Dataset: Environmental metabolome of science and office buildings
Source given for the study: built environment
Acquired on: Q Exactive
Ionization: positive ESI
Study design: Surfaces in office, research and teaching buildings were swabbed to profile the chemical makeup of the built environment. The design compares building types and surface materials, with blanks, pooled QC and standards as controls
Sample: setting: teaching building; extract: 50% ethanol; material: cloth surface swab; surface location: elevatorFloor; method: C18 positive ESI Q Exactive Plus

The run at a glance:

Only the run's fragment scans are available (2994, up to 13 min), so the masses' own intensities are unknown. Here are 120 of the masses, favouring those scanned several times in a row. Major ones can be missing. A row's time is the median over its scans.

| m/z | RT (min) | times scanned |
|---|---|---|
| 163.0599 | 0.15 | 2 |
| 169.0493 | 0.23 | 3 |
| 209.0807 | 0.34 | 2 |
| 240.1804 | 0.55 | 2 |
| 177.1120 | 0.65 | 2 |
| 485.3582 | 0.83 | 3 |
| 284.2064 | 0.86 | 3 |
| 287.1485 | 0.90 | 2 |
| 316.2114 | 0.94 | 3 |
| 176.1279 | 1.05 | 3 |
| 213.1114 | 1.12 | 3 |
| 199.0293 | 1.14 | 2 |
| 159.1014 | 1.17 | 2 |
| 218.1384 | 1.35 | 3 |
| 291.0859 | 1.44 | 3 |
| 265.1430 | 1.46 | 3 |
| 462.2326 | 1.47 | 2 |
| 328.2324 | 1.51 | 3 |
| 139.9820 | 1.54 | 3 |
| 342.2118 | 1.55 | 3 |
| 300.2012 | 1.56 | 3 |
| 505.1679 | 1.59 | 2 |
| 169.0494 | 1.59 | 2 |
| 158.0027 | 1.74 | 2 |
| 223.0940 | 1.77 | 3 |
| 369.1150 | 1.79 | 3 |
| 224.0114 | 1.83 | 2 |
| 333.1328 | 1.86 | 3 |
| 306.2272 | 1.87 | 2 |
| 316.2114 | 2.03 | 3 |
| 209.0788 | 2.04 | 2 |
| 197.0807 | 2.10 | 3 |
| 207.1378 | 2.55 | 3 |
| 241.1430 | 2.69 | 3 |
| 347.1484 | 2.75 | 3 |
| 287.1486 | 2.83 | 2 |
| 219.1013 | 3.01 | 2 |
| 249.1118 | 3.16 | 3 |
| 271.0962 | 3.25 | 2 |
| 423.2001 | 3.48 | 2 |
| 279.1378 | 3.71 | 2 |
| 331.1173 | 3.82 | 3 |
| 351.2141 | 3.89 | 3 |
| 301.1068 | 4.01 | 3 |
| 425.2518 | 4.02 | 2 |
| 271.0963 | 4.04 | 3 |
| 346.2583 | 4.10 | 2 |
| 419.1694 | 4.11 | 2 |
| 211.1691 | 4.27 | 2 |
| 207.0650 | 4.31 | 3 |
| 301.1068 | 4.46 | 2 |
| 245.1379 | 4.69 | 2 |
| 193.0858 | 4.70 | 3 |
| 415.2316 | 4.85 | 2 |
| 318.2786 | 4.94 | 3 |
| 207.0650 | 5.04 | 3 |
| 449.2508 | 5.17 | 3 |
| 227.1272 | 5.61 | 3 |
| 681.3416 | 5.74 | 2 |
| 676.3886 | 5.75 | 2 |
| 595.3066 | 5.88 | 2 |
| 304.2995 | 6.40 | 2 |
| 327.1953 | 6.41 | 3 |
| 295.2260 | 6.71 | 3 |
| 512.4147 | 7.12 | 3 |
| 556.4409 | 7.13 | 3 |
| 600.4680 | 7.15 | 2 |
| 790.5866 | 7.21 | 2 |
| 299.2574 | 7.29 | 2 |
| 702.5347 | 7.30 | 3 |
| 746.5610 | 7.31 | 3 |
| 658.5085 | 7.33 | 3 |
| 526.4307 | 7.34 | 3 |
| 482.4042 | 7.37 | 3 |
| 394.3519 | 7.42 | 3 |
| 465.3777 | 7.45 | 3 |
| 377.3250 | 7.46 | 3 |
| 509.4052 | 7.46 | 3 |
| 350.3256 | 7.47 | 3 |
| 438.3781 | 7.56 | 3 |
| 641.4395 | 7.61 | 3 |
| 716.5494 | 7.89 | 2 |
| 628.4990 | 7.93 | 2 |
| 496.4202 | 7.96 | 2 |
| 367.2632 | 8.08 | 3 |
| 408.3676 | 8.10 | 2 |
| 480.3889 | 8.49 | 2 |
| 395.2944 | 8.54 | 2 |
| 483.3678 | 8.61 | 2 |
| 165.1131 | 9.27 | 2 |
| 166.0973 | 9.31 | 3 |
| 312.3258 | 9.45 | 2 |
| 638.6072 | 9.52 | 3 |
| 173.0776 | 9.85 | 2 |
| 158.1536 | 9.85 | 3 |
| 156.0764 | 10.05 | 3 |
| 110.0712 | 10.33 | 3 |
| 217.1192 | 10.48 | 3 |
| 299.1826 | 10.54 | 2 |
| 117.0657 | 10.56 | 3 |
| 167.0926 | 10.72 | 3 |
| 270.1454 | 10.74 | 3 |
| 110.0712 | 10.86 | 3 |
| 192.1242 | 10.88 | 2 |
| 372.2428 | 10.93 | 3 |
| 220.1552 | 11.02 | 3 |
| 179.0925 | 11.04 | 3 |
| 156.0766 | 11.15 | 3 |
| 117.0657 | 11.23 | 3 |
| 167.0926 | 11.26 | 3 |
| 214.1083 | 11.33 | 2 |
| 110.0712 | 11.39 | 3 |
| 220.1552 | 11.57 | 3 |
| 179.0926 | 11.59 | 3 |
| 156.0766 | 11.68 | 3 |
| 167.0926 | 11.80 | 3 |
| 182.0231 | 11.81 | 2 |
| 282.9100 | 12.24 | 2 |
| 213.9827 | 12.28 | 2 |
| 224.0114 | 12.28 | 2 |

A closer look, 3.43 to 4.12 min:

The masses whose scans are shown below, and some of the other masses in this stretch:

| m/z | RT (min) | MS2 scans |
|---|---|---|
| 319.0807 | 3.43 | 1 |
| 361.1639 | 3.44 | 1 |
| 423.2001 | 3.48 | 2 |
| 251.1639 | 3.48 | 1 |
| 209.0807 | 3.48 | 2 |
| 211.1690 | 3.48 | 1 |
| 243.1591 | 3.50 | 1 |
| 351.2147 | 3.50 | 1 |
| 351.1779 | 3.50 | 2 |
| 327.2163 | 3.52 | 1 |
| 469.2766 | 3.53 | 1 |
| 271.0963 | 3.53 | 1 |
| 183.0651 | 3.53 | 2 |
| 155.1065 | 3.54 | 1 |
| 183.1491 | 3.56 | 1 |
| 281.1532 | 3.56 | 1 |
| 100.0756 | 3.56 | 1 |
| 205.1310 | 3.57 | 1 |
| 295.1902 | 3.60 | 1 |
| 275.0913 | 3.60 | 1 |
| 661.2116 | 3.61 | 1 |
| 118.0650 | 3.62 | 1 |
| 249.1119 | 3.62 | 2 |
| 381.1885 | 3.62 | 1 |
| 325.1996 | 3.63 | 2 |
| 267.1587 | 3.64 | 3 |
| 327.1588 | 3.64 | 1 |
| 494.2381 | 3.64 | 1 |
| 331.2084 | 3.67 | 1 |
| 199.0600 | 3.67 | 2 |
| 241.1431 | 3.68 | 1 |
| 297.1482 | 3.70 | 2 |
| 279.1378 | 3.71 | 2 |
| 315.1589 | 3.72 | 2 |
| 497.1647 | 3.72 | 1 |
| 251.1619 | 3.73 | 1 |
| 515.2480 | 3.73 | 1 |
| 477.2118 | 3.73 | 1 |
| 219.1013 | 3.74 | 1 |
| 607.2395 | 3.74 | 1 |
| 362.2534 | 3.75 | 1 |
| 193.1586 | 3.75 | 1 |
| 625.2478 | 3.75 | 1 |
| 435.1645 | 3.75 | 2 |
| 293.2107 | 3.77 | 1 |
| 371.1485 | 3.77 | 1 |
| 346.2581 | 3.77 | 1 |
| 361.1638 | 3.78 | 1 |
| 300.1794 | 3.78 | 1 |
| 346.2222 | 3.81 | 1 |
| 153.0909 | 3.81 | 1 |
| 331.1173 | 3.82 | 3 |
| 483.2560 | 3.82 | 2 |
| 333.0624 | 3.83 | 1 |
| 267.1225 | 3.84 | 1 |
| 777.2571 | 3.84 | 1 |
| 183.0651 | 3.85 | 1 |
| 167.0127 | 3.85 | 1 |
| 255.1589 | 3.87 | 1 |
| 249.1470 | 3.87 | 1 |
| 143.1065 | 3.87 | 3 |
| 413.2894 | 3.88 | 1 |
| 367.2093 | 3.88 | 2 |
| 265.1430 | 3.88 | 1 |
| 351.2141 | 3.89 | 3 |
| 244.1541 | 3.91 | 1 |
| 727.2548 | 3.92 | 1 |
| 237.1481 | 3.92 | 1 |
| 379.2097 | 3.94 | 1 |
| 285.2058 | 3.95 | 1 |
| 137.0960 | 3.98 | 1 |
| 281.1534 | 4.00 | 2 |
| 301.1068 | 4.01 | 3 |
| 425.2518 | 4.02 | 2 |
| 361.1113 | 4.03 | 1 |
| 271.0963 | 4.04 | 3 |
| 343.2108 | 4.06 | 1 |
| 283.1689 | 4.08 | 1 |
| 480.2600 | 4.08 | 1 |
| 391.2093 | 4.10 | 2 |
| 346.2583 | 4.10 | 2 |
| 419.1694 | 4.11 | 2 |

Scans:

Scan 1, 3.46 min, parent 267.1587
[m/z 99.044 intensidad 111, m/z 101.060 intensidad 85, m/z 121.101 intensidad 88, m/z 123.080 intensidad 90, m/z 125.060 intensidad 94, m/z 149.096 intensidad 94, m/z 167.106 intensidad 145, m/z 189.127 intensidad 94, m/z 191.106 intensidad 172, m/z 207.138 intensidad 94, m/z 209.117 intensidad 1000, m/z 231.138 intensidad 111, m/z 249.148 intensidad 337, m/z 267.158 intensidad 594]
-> Ion formula C15H23O4+; adduct and structure open.
Peaks: 267.158 = precursor; 249.148 = C15H21O3+ (H2O lost); 231.138 = C15H19O2+ (2 H2O lost); 209.117 = C12H17O3+ (C3H6O lost); 207.138 = C13H19O2+ (C2H4O2 lost); 191.106 = C12H15O2+ (C3H8O2 lost); 189.127 = C13H17O+ (C2H6O3 lost); 167.106 = C10H15O2+; 149.096 = C10H13O+; 125.060 = C7H9O2+; 123.080 = C8H11O+; 121.101 = C9H13+; 101.060 = C5H9O2+; 99.044 = C5H7O2+

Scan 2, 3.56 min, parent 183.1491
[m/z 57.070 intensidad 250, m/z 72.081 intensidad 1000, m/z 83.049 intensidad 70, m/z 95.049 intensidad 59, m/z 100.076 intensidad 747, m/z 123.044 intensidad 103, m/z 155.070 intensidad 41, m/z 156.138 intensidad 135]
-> Ion formula C10H19N2O+; adduct and structure open.
Peaks: 156.138 = C9H18NO+ (HCN lost); 100.076 = C5H10NO+ (C5H9N lost); 95.049 = C6H7O+ (C4H12N2 lost); 83.049 = C5H7O+; 72.081 = C4H10N+; 57.070 = C4H9+

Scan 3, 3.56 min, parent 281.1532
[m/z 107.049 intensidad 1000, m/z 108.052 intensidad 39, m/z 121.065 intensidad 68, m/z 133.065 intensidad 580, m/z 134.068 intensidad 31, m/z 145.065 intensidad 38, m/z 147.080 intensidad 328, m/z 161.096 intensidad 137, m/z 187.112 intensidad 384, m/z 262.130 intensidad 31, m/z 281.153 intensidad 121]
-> Ion formula C19H21O2+; adduct and structure open.
Peaks: 281.153 = precursor; 187.112 = C13H15O+ (C6H6O lost); 161.096 = C11H13O+; 147.080 = C10H11O+; 133.065 = C9H9O+; 121.065 = C8H9O+; 107.049 = C7H7O+

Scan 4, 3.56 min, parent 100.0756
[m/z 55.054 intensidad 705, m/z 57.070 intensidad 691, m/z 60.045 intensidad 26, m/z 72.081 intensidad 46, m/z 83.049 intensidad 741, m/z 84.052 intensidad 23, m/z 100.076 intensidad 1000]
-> Ion formula C5H10NO+; adduct and structure open.
Peaks: 100.076 = precursor; 83.049 = C5H7O+ (NH3 lost); 72.081 = C4H10N+ (CO lost); 57.070 = C4H9+ (HNCO lost); 55.054 = C4H7+ (CH3NO lost)

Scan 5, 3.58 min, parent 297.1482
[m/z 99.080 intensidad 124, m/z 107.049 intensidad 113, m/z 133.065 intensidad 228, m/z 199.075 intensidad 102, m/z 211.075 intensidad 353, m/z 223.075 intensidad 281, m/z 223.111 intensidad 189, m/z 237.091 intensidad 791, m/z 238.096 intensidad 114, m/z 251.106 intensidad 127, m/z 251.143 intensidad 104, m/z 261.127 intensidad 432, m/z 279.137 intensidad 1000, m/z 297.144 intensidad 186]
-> Ion formula C19H21O3+; adduct and structure open.
Peaks: 279.137 = C19H19O2+ (H2O lost); 261.127 = C19H17O+ (2 H2O lost); 251.143 = C18H19O+ (CH2O2 lost); 251.106 = C17H15O2+ (C2H6O lost); 237.091 = C16H13O2+ (C3H8O lost); 223.111 = C16H15O+ (C3H6O2 lost); 223.075 = C15H11O2+ (C4H10O lost); 211.075 = C14H11O2+ (C5H10O lost); 199.075 = C13H11O2+ (C6H10O lost); 133.065 = C9H9O+; 107.049 = C7H7O+; 99.080 = C6H11O+

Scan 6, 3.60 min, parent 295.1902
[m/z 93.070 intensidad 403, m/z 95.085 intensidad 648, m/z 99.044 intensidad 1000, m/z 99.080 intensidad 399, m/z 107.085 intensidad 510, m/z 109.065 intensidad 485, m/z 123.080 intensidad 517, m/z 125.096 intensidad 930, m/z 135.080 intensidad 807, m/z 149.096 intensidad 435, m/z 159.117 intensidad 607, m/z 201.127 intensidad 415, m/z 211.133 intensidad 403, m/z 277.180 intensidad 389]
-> C17H27O4+; most likely C17H26O4 as [M+H]+. No structure assigned.
Peaks: 277.180 = C17H25O3+ (H2O lost); 211.133 = C12H19O3+ (C5H8O lost); 201.127 = C14H17O+; 159.117 = C12H15+; 149.096 = C10H13O+; 135.080 = C9H11O+; 125.096 = C8H13O+; 123.080 = C8H11O+; 109.065 = C7H9O+; 107.085 = C8H11+; 99.080 = C6H11O+; 99.044 = C5H7O2+; 95.085 = C7H11+; 93.070 = C7H9+

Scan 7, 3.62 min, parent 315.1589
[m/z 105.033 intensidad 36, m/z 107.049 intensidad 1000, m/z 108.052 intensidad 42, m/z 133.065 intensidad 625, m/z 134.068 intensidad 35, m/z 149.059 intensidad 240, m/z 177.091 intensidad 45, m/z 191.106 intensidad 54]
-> Level 3: C19H22O4 | [M+H]+ | Platyphyllonol or isomer | O=C(CCc1ccc(O)cc1)CC(O)CCc1ccc(O)cc1.
Peaks: 133.065 = C9H9O+; 107.049 = C7H7O+

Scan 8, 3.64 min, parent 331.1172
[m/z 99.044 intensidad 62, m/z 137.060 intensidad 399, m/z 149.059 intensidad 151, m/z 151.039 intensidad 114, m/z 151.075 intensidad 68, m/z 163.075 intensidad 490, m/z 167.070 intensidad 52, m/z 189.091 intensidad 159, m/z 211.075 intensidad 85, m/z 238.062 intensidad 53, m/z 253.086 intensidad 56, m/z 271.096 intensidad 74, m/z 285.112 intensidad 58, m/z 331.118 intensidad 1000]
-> C18H19O6+; most likely C18H18O6 as [M+H]+. No structure assigned.
Peaks: 331.118 = precursor; 285.112 = C17H17O4+ (CH2O2 lost); 271.096 = C16H15O4+ (C2H4O2 lost); 253.086 = C16H13O3+ (C2H6O3 lost); 238.062 = C15H10O3+•; 211.075 = C14H11O2+; 189.091 = C12H13O2+; 167.070 = C9H11O3+; 163.075 = C10H11O2+; 151.075 = C9H11O2+; 151.039 = C8H7O3+; 149.059 = C9H9O2+; 137.060 = C8H9O2+; 99.044 = C5H7O2+

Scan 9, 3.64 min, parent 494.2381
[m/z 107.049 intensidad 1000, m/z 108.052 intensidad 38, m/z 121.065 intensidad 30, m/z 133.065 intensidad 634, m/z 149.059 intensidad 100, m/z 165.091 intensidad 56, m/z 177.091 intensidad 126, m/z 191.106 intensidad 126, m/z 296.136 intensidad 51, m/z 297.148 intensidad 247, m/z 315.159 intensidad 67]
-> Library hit: 1,7-bis(4-hydroxyphenyl)-5-[(2R,3R,4S,5S,6R)-3,4,5-trihydroxy-6-(hydroxymethyl)oxan-2-yl]oxyheptan-3-one; C25H32O9; [M+NH4]+; O=C(CCc1ccc(O)cc1)CC(CCc1ccc(O)cc1)OC1OC(CO)C(O)C(O)C1O. No standard was run, so an isomer is possible.
Peaks: 315.159 = C19H23O4+; 297.148 = C19H21O3+; 191.106 = C12H15O2+; 177.091 = C11H13O2+; 165.091 = C10H13O2+; 149.059 = C9H9O2+; 133.065 = C9H9O+; 121.065 = C8H9O+; 107.049 = C7H7O+

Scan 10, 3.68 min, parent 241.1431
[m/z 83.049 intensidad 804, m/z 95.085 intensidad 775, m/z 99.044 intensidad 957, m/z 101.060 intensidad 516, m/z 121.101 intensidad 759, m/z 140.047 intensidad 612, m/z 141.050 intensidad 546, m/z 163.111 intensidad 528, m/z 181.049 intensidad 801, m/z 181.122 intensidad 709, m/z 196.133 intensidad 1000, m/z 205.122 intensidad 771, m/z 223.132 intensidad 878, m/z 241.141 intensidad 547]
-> Precursor loses H2O to 223.132, 2 H2O to 205.122, C2H4O2 to 181.122, C6H10O4 to 95.085. Fragments with one fitting formula: 163.111 C11H15O+, 121.101 C9H13+, 101.060 C5H9O2+, 99.044 C5H7O2+, 95.085 C7H11+, 83.049 C5H7O+. Formula: undetermined. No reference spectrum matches.

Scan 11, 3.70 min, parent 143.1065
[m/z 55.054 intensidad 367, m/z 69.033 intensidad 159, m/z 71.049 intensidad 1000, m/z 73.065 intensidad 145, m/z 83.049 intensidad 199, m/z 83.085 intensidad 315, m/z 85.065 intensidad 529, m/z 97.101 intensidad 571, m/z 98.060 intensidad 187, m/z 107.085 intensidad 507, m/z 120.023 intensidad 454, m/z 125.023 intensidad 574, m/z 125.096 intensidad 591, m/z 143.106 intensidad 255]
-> C8H15O2+; most likely C8H14O2 as [M+H]+. No structure assigned.
Peaks: 143.106 = precursor; 125.096 = C8H13O+ (H2O lost); 107.085 = C8H11+ (2 H2O lost); 97.101 = C7H13+ (CH2O2 lost); 85.065 = C5H9O+ (C3H6O lost); 83.085 = C6H11+ (C2H4O2 lost); 83.049 = C5H7O+ (C3H8O lost); 73.065 = C4H9O+ (C4H6O lost); 71.049 = C4H7O+ (C4H8O lost); 69.033 = C4H5O+ (C4H10O lost); 55.054 = C4H7+ (C4H8O2 lost)

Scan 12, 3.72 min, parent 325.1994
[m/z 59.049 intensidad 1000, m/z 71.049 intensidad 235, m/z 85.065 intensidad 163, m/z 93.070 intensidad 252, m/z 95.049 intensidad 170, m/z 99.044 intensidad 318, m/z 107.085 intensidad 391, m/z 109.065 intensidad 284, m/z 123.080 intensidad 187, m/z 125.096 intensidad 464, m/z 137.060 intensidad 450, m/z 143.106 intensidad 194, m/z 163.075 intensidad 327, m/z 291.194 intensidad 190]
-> Tentative composition C18H29O5+. A better scan would help confirm this.
Peaks: 163.075 = C10H11O2+; 143.106 = C8H15O2+; 137.060 = C8H9O2+; 125.096 = C8H13O+; 123.080 = C8H11O+; 109.065 = C7H9O+; 107.085 = C8H11+; 99.044 = C5H7O2+; 95.049 = C6H7O+; 93.070 = C7H9+; 85.065 = C5H9O+; 71.049 = C4H7O+; 59.049 = C3H7O+

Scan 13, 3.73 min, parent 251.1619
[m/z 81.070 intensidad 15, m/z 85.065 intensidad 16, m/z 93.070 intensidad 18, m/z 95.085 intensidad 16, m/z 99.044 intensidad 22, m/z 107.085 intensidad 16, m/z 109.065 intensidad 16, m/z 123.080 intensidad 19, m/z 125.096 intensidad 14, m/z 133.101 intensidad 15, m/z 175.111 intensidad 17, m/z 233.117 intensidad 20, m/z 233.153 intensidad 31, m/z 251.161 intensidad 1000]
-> Fragments with one fitting formula: 125.096 C8H13O+, 99.044 C5H7O2+, 95.085 C7H11+, 85.065 C5H9O+, 81.070 C6H9+. Formula: undetermined. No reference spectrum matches.

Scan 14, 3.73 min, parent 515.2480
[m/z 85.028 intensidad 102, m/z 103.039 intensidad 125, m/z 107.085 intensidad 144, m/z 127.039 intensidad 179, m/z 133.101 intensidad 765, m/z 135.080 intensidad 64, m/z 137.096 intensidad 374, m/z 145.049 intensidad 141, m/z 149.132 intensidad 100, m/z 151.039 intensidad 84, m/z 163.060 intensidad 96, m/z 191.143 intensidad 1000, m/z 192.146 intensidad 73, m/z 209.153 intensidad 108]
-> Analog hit: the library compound | CC1=C(C=CC(C)OC2OC(CO)C(O)C(O)C2OC2OCC(O)(CO)C2O)C(C)(C)CC(=O)C1 | [M+H]+ | delta +12.0000 | +C. That gives C25H38O11 ([M+H]+). The link is tentative.
Peaks: 209.153 = C13H21O2+; 191.143 = C13H19O+; 149.132 = C11H17+; 145.049 = C6H9O4+; 137.096 = C9H13O+; 135.080 = C9H11O+; 133.101 = C10H13+; 107.085 = C8H11+; 85.028 = C4H5O2+

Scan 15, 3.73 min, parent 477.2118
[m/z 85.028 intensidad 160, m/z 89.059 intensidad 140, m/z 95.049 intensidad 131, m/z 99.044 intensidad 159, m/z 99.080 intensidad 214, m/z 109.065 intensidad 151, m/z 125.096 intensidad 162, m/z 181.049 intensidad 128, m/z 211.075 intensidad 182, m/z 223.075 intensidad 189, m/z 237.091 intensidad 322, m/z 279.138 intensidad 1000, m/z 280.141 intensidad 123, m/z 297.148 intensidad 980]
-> C25H33O9+; most likely C25H32O9 as [M+H]+. No structure assigned.
Peaks: 297.148 = C19H21O3+; 279.138 = C19H19O2+; 237.091 = C16H13O2+; 223.075 = C15H11O2+; 211.075 = C14H11O2+; 181.049 = C9H9O4+; 125.096 = C8H13O+; 109.065 = C7H9O+; 99.080 = C6H11O+; 99.044 = C5H7O2+; 95.049 = C6H7O+; 89.059 = C4H9O2+; 85.028 = C4H5O2+

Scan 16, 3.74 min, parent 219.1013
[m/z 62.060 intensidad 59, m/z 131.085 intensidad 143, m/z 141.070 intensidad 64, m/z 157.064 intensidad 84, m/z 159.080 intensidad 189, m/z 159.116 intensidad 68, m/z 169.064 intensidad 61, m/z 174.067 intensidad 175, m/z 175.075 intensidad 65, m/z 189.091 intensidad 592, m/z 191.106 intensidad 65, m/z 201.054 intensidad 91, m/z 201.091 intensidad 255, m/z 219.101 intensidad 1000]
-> Ion formula C13H15O3+; adduct and structure open.
Peaks: 219.101 = precursor; 201.091 = C13H13O2+ (H2O lost); 191.106 = C12H15O2+ (CO lost); 189.091 = C12H13O2+ (CH2O lost); 175.075 = C11H11O2+ (C2H4O lost); 174.067 = C11H10O2+•; 169.064 = C12H9O+; 159.080 = C11H11O+ (C2H4O2 lost); 157.064 = C11H9O+ (C2H6O2 lost); 141.070 = C11H9+ (C2H6O3 lost); 131.085 = C10H11+ (C3H4O3 lost)

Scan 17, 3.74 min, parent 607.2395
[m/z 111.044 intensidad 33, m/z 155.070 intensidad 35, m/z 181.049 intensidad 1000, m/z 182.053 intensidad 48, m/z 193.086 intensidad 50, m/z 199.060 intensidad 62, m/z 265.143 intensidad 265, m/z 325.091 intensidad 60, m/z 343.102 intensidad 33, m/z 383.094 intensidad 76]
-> C30H39O13+; most likely C30H38O13 as [M+H]+. No structure assigned.
Peaks: 325.091 = C15H17O8+; 265.143 = C15H21O4+; 199.060 = C9H11O5+; 193.086 = C11H13O3+; 181.049 = C9H9O4+

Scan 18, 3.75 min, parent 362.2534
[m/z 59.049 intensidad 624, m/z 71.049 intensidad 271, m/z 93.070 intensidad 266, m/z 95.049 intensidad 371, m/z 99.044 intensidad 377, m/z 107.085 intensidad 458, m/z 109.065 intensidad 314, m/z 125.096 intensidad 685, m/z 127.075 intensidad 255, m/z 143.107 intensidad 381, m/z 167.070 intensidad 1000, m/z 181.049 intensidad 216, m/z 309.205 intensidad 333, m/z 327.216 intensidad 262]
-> C18H36NO6+; most likely C18H32O6 as [M+NH4]+. No structure assigned.
Peaks: 327.216 = C18H31O5+ (H2O + NH3 lost); 309.205 = C18H29O4+ (2 H2O + NH3 lost); 181.049 = C9H9O4+; 167.070 = C9H11O3+; 143.107 = C8H15O2+; 127.075 = C7H11O2+; 125.096 = C8H13O+; 109.065 = C7H9O+; 107.085 = C8H11+; 99.044 = C5H7O2+; 95.049 = C6H7O+; 93.070 = C7H9+; 71.049 = C4H7O+; 59.049 = C3H7O+
Candidates for C18H32O6 [M+NH4]+, with the chance of each: delta14-10-PhytoF, CCC(O)C=CC1OC(C(O)CCCCCCCC(=O)O)CC1O (6%); delta14-9-PhytoF, CCC(O)C=CC(O)C1CC(O)C(CCCCCCCC(=O)O)O1 (5%); FA 18:2+4O, CCC(O)C1CC(O)C(C=CC(O)CCCCCCCC(=O)O)O1 (4%); something else (85%)

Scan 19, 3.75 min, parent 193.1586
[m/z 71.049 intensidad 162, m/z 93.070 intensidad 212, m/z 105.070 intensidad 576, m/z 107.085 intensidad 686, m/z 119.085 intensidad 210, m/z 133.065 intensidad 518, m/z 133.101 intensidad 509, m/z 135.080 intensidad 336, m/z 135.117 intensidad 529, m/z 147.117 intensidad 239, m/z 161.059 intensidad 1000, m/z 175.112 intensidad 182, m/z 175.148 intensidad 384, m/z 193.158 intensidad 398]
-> Ion formula C13H21O+; adduct and structure open.
Peaks: 193.158 = precursor; 175.148 = C13H19+ (H2O lost); 147.117 = C11H15+ (C2H6O lost); 135.117 = C10H15+ (C3H6O lost); 135.080 = C9H11O+ (C4H10 lost); 133.101 = C10H13+ (C3H8O lost); 119.085 = C9H11+ (C4H10O lost); 107.085 = C8H11+ (C5H10O lost); 105.070 = C8H9+ (C5H12O lost); 93.070 = C7H9+; 71.049 = C4H7O+

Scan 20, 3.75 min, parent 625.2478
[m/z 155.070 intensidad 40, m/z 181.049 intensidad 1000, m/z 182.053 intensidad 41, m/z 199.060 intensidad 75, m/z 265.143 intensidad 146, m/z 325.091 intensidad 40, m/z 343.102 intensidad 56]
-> Tentatively COc1cc(C(=O)OCC2OC(OC3CC4(C)COC(C)(C3)C4(O)C=CC(C)=CC(=O)O)C(O)C(O)C2O)cc(OC)c1O or a related isomer (C30H40O14, [M+H]+). Likely class: Tannins.
Peaks: 343.102 = C15H19O9+; 265.143 = C15H21O4+; 199.060 = C9H11O5+; 181.049 = C9H9O4+

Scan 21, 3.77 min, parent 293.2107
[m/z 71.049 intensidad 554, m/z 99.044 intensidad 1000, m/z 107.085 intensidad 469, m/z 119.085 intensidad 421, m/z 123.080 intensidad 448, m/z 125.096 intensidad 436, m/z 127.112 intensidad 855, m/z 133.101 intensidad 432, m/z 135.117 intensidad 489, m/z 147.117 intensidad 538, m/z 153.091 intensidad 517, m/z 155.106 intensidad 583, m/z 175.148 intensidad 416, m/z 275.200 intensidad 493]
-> Ion formula C18H29O3+; adduct and structure open.
Peaks: 275.200 = C18H27O2+ (H2O lost); 175.148 = C13H19+; 155.106 = C9H15O2+; 153.091 = C9H13O2+; 147.117 = C11H15+; 135.117 = C10H15+; 133.101 = C10H13+; 127.112 = C8H15O+; 125.096 = C8H13O+; 123.080 = C8H11O+; 119.085 = C9H11+; 107.085 = C8H11+; 99.044 = C5H7O2+; 71.049 = C4H7O+

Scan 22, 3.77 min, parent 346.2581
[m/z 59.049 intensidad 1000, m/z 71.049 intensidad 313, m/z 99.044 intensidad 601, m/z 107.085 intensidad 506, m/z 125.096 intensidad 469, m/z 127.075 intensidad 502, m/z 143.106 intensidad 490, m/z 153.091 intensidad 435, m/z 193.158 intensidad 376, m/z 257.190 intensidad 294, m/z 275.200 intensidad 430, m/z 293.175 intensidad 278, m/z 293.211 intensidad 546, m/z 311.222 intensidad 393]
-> C18H36NO5+; most likely C18H32O5 as [M+NH4]+. No structure assigned.
Peaks: 311.222 = C18H31O4+ (H2O + NH3 lost); 293.211 = C18H29O3+ (2 H2O + NH3 lost); 275.200 = C18H27O2+; 257.190 = C18H25O+; 153.091 = C9H13O2+; 143.106 = C8H15O2+; 127.075 = C7H11O2+; 125.096 = C8H13O+; 107.085 = C8H11+; 99.044 = C5H7O2+; 71.049 = C4H7O+; 59.049 = C3H7O+

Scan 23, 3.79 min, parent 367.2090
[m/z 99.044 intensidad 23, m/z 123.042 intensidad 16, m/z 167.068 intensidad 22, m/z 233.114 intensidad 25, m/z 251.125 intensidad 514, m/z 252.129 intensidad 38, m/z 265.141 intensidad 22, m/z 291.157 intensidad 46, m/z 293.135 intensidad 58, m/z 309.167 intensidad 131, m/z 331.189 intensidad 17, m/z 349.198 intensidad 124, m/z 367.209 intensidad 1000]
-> C18H32NaO6+; most likely C18H32O6 as [M+Na]+. No structure assigned.
Peaks: 367.209 = precursor; 349.198 = C18H30NaO5+ (H2O lost); 309.167 = C15H26NaO5+ (C3H6O lost); 293.135 = C14H22NaO5+ (C4H10O lost); 291.157 = C15H24NaO4+ (C3H8O2 lost); 265.141 = C13H22NaO4+; 251.125 = C12H20NaO4+; 233.114 = C12H18NaO3+; 167.068 = C7H12NaO3+; 99.044 = C5H7O2+

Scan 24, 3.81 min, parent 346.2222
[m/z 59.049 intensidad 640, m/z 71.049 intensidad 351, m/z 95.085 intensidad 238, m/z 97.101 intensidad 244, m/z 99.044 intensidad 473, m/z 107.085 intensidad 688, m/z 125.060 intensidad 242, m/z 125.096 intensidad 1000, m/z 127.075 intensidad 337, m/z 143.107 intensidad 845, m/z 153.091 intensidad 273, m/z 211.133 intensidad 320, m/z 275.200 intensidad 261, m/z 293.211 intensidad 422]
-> C17H32NO6+; most likely C17H28O6 as [M+NH4]+. No structure assigned.
Peaks: 211.133 = C12H19O3+; 153.091 = C9H13O2+; 143.107 = C8H15O2+; 127.075 = C7H11O2+; 125.096 = C8H13O+; 125.060 = C7H9O2+; 107.085 = C8H11+; 99.044 = C5H7O2+; 97.101 = C7H13+; 95.085 = C7H11+; 71.049 = C4H7O+; 59.049 = C3H7O+

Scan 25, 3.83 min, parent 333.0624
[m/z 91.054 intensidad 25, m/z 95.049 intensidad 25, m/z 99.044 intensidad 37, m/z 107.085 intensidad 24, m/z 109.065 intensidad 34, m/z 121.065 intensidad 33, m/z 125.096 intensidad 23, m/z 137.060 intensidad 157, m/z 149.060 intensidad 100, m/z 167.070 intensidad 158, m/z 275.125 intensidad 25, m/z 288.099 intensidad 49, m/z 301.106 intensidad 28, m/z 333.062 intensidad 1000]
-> Likely Sulfadimethoxine, COc1cc(NS(=O)(=O)c2ccc(N)cc2)nc(OC)n1 (C12H14N4O4S, [M+Na]+). Likely class: Benzene and substituted derivatives. Another ion of the same compound would help confirm this.
Peaks: 333.062 = precursor; 167.070 = C9H11O3+; 149.060 = C9H9O2+; 137.060 = C8H9O2+; 125.096 = C8H13O+; 121.065 = C8H9O+; 109.065 = C7H9O+; 107.085 = C8H11+; 99.044 = C5H7O2+; 95.049 = C6H7O+; 91.054 = C7H7+

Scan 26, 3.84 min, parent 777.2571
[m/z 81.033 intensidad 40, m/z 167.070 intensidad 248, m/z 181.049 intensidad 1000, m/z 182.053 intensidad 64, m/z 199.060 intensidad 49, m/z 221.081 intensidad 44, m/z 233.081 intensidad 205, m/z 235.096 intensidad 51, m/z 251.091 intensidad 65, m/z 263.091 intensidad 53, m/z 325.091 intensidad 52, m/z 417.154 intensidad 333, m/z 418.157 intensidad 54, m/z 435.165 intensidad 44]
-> C37H45O18+; most likely C37H44O18 as [M+H]+. No structure assigned. Likely class: Lignan glycosides.
Peaks: 435.165 = C22H27O9+; 417.154 = C22H25O8+; 325.091 = C15H17O8+; 263.091 = C14H15O5+; 251.091 = C13H15O5+; 235.096 = C13H15O4+; 233.081 = C13H13O4+; 221.081 = C12H13O4+; 199.060 = C9H11O5+; 181.049 = C9H9O4+; 167.070 = C9H11O3+

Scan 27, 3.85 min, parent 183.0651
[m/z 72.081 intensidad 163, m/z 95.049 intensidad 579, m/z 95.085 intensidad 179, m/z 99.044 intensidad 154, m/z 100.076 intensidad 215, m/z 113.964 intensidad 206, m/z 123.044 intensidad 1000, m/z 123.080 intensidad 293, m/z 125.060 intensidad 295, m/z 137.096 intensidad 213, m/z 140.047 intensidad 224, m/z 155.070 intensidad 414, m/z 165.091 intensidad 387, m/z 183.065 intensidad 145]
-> Tentatively Syringaldehyde, COc1cc(C=O)cc(OC)c1O or a related isomer (C9H10O4, [M+H]+).
Peaks: 183.065 = precursor; 155.070 = C8H11O3+ (CO lost); 140.047 = C7H8O3+•; 125.060 = C7H9O2+ (C2H2O2 lost); 123.044 = C7H7O2+ (C2H4O2 lost); 99.044 = C5H7O2+ (C4H4O2 lost); 95.085 = C7H11+ (C2O4 lost); 95.049 = C6H7O+ (C3H4O3 lost)
Candidates for C9H10O4 [M+H]+, with the chance of each: Syringaldehyde, COc1cc(C=O)cc(OC)c1O (34%); methyl 3,9-dioxatricyclo[6.1.0.02,4]non-6-ene-4-carboxylate, COC(=O)C12CC=CC3OC3C1O2 (4%); 2-hydroxy-3,4-dimethoxybenzaldehyde, COc1ccc(C=O)c(O)c1OC (3%); something else (59%)

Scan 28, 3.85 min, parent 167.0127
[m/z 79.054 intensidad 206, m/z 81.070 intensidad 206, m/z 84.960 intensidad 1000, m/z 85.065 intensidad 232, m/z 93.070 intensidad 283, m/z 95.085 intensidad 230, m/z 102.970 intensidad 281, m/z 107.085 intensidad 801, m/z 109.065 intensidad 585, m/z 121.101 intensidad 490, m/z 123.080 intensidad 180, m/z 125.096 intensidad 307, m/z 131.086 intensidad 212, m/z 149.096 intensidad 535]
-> Reads as calcium adduct ion (CaC5H7N2O2+).

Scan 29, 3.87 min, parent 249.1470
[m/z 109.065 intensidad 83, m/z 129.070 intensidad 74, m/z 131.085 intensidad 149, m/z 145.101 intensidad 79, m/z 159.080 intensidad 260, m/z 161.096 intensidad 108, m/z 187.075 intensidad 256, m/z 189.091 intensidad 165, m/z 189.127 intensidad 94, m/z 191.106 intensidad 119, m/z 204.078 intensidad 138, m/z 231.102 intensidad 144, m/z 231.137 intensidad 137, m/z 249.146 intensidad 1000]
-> Precursor loses H2O to 231.137, C2H4O2 to 189.127. Fragments with one fitting formula: 145.101 C11H13+, 131.085 C10H11+, 129.070 C10H9+, 109.065 C7H9O+. Formula: undetermined. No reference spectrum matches.

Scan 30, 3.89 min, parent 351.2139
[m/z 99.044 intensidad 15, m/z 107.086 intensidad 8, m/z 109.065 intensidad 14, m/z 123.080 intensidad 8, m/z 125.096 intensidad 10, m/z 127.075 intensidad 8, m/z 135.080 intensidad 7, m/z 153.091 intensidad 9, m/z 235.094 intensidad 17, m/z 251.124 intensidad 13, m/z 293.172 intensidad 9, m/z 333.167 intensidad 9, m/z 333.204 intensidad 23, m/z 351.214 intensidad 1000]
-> C18H32NaO5+; most likely C18H32O5 as [M+Na]+. No structure assigned. A better scan would help confirm this.
Peaks: 351.214 = precursor; 333.204 = C18H30NaO4+ (H2O lost); 293.172 = C15H26NaO4+ (C3H6O lost); 251.124 = C12H20NaO4+; 235.094 = C11H16NaO4+; 153.091 = C9H13O2+; 135.080 = C9H11O+; 127.075 = C7H11O2+; 125.096 = C8H13O+; 123.080 = C8H11O+; 109.065 = C7H9O+; 107.086 = C8H11+; 99.044 = C5H7O2+

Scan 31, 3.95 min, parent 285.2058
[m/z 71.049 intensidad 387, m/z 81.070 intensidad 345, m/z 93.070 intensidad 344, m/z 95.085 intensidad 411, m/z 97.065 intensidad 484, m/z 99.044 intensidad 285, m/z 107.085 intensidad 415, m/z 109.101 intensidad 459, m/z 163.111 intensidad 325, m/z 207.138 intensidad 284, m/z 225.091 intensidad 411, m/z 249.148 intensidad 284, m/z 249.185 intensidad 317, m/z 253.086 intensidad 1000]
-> Ion formula C16H29O4+; adduct and structure open.
Peaks: 249.185 = C16H25O2+ (2 H2O lost); 207.138 = C13H19O2+; 109.101 = C8H13+; 107.085 = C8H11+; 99.044 = C5H7O2+; 97.065 = C6H9O+; 95.085 = C7H11+; 93.070 = C7H9+; 81.070 = C6H9+; 71.049 = C4H7O+

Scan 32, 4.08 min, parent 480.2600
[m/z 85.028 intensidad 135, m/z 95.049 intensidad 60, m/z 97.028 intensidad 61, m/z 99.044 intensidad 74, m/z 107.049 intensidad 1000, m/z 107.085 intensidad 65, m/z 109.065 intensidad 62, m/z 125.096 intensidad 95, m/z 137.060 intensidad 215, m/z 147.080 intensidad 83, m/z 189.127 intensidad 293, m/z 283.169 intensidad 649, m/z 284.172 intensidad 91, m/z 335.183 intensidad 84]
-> Likely OCC1OC(OC(CCCCc2ccc(O)cc2)CCc2ccc(O)cc2)C(O)C(O)C1O or a close isomer (C25H34O8, [M+NH4]+).
Peaks: 283.169 = C19H23O2+; 189.127 = C13H17O+; 147.080 = C10H11O+; 137.060 = C8H9O2+; 125.096 = C8H13O+; 109.065 = C7H9O+; 107.085 = C8H11+; 107.049 = C7H7O+; 99.044 = C5H7O2+; 97.028 = C5H5O2+; 95.049 = C6H7O+; 85.028 = C4H5O2+

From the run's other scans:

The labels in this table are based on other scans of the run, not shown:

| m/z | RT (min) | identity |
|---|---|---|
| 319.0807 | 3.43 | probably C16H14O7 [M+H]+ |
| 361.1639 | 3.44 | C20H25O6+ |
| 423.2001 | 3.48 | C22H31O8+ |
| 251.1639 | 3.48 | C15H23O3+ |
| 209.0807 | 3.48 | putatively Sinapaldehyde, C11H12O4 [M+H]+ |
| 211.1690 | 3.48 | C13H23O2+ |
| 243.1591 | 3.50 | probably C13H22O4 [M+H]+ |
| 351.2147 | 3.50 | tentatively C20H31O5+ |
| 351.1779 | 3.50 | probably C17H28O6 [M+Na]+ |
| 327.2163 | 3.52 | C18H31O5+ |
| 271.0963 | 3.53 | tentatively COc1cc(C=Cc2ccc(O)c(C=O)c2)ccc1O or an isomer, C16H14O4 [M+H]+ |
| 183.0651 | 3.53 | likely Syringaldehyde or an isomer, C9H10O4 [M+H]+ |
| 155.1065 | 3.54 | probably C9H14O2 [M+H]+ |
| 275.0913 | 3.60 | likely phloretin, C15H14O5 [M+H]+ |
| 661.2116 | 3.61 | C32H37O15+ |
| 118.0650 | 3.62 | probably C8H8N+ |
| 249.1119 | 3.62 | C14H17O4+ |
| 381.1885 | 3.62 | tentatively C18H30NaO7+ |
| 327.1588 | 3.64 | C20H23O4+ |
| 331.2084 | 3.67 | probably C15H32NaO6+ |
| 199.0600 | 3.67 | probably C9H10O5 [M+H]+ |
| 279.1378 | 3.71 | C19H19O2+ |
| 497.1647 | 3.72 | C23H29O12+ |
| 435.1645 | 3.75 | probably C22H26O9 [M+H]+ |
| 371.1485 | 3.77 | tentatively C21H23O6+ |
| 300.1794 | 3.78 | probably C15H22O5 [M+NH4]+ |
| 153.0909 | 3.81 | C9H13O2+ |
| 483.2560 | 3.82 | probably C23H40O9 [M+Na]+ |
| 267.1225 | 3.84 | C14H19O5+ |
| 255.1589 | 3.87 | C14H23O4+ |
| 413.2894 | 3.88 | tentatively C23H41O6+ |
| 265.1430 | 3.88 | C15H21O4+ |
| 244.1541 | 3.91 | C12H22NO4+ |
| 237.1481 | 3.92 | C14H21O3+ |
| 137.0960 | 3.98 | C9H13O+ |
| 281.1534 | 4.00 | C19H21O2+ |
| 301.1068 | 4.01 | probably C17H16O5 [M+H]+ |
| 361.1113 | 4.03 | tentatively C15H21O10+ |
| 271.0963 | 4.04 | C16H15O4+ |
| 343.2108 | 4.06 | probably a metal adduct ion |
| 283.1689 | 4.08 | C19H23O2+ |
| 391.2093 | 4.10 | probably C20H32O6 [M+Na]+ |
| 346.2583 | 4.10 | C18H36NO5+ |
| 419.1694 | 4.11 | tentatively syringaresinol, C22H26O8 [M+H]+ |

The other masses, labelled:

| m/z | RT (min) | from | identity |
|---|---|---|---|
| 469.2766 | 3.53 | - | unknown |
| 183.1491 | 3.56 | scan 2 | C10H19N2O+ |
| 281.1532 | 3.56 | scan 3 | C19H21O2+ |
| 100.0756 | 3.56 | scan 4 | C5H10NO+ |
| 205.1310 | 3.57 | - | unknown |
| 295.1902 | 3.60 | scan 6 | probably C17H26O4 [M+H]+ |
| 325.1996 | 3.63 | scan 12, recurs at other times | tentatively C18H29O5+ (perhaps background, or a peak's tail) |
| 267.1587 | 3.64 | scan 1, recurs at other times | C15H23O4+ (perhaps background, or a peak's tail) |
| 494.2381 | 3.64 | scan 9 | putatively 1,7-bis(4-hydroxyphenyl)-5-[(2R,3R,4S,5S,6R)-3,4,5-trihydroxy-6-(hydroxymethyl)oxan-2-yl]oxyheptan-3-one or an isomer, C25H32O9 [M+NH4]+ |
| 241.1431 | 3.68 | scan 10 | unknown |
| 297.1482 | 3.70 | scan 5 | C19H21O3+ |
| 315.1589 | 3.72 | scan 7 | tentatively Platyphyllonol or an isomer, C19H22O4 [M+H]+ |
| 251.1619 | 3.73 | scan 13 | unknown |
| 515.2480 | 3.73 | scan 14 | probably C25H38O11 [M+H]+ |
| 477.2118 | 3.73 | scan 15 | probably C25H32O9 [M+H]+ |
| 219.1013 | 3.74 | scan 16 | C13H15O3+ |
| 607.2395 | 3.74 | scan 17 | probably C30H38O13 [M+H]+ |
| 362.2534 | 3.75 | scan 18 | probably C18H32O6 [M+NH4]+ |
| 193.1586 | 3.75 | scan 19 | C13H21O+ |
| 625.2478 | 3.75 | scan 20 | tentatively COc1cc(C(=O)OCC2OC(OC3CC4(C)COC(C)(C3)C4(O)C=CC(C)=CC(=O)O)C(O)C(O)C2O)cc(OC)c1O or an isomer, C30H40O14 [M+H]+ |
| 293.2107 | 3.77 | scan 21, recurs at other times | C18H29O3+ (perhaps background, or a peak's tail) |
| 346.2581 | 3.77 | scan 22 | probably C18H32O5 [M+NH4]+ |
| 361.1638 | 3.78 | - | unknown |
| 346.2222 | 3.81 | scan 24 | probably C17H28O6 [M+NH4]+ |
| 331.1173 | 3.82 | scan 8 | probably C18H18O6 [M+H]+ |
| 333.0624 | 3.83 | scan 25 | likely Sulfadimethoxine, C12H14N4O4S [M+Na]+, often an added standard |
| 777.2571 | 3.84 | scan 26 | probably C37H44O18 [M+H]+ |
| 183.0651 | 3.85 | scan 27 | tentatively Syringaldehyde or an isomer, C9H10O4 [M+H]+ |
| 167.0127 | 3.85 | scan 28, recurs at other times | probably a calcium adduct ion (perhaps background, or a peak's tail) |
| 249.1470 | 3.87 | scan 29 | unknown |
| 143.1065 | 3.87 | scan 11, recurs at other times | probably C8H14O2 [M+H]+ (perhaps background, or a peak's tail) |
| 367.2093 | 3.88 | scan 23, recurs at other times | probably C18H32O6 [M+Na]+ (perhaps background, or a peak's tail) |
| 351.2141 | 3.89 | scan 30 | probably C18H32O5 [M+Na]+ |
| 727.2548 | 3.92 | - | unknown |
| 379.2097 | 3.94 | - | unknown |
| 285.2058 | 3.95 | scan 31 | C16H29O4+ |
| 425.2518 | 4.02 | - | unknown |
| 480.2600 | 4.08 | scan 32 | likely OCC1OC(OC(CCCCc2ccc(O)cc2)CCc2ccc(O)cc2)C(O)C(O)C1O or an isomer, C25H34O8 [M+NH4]+ |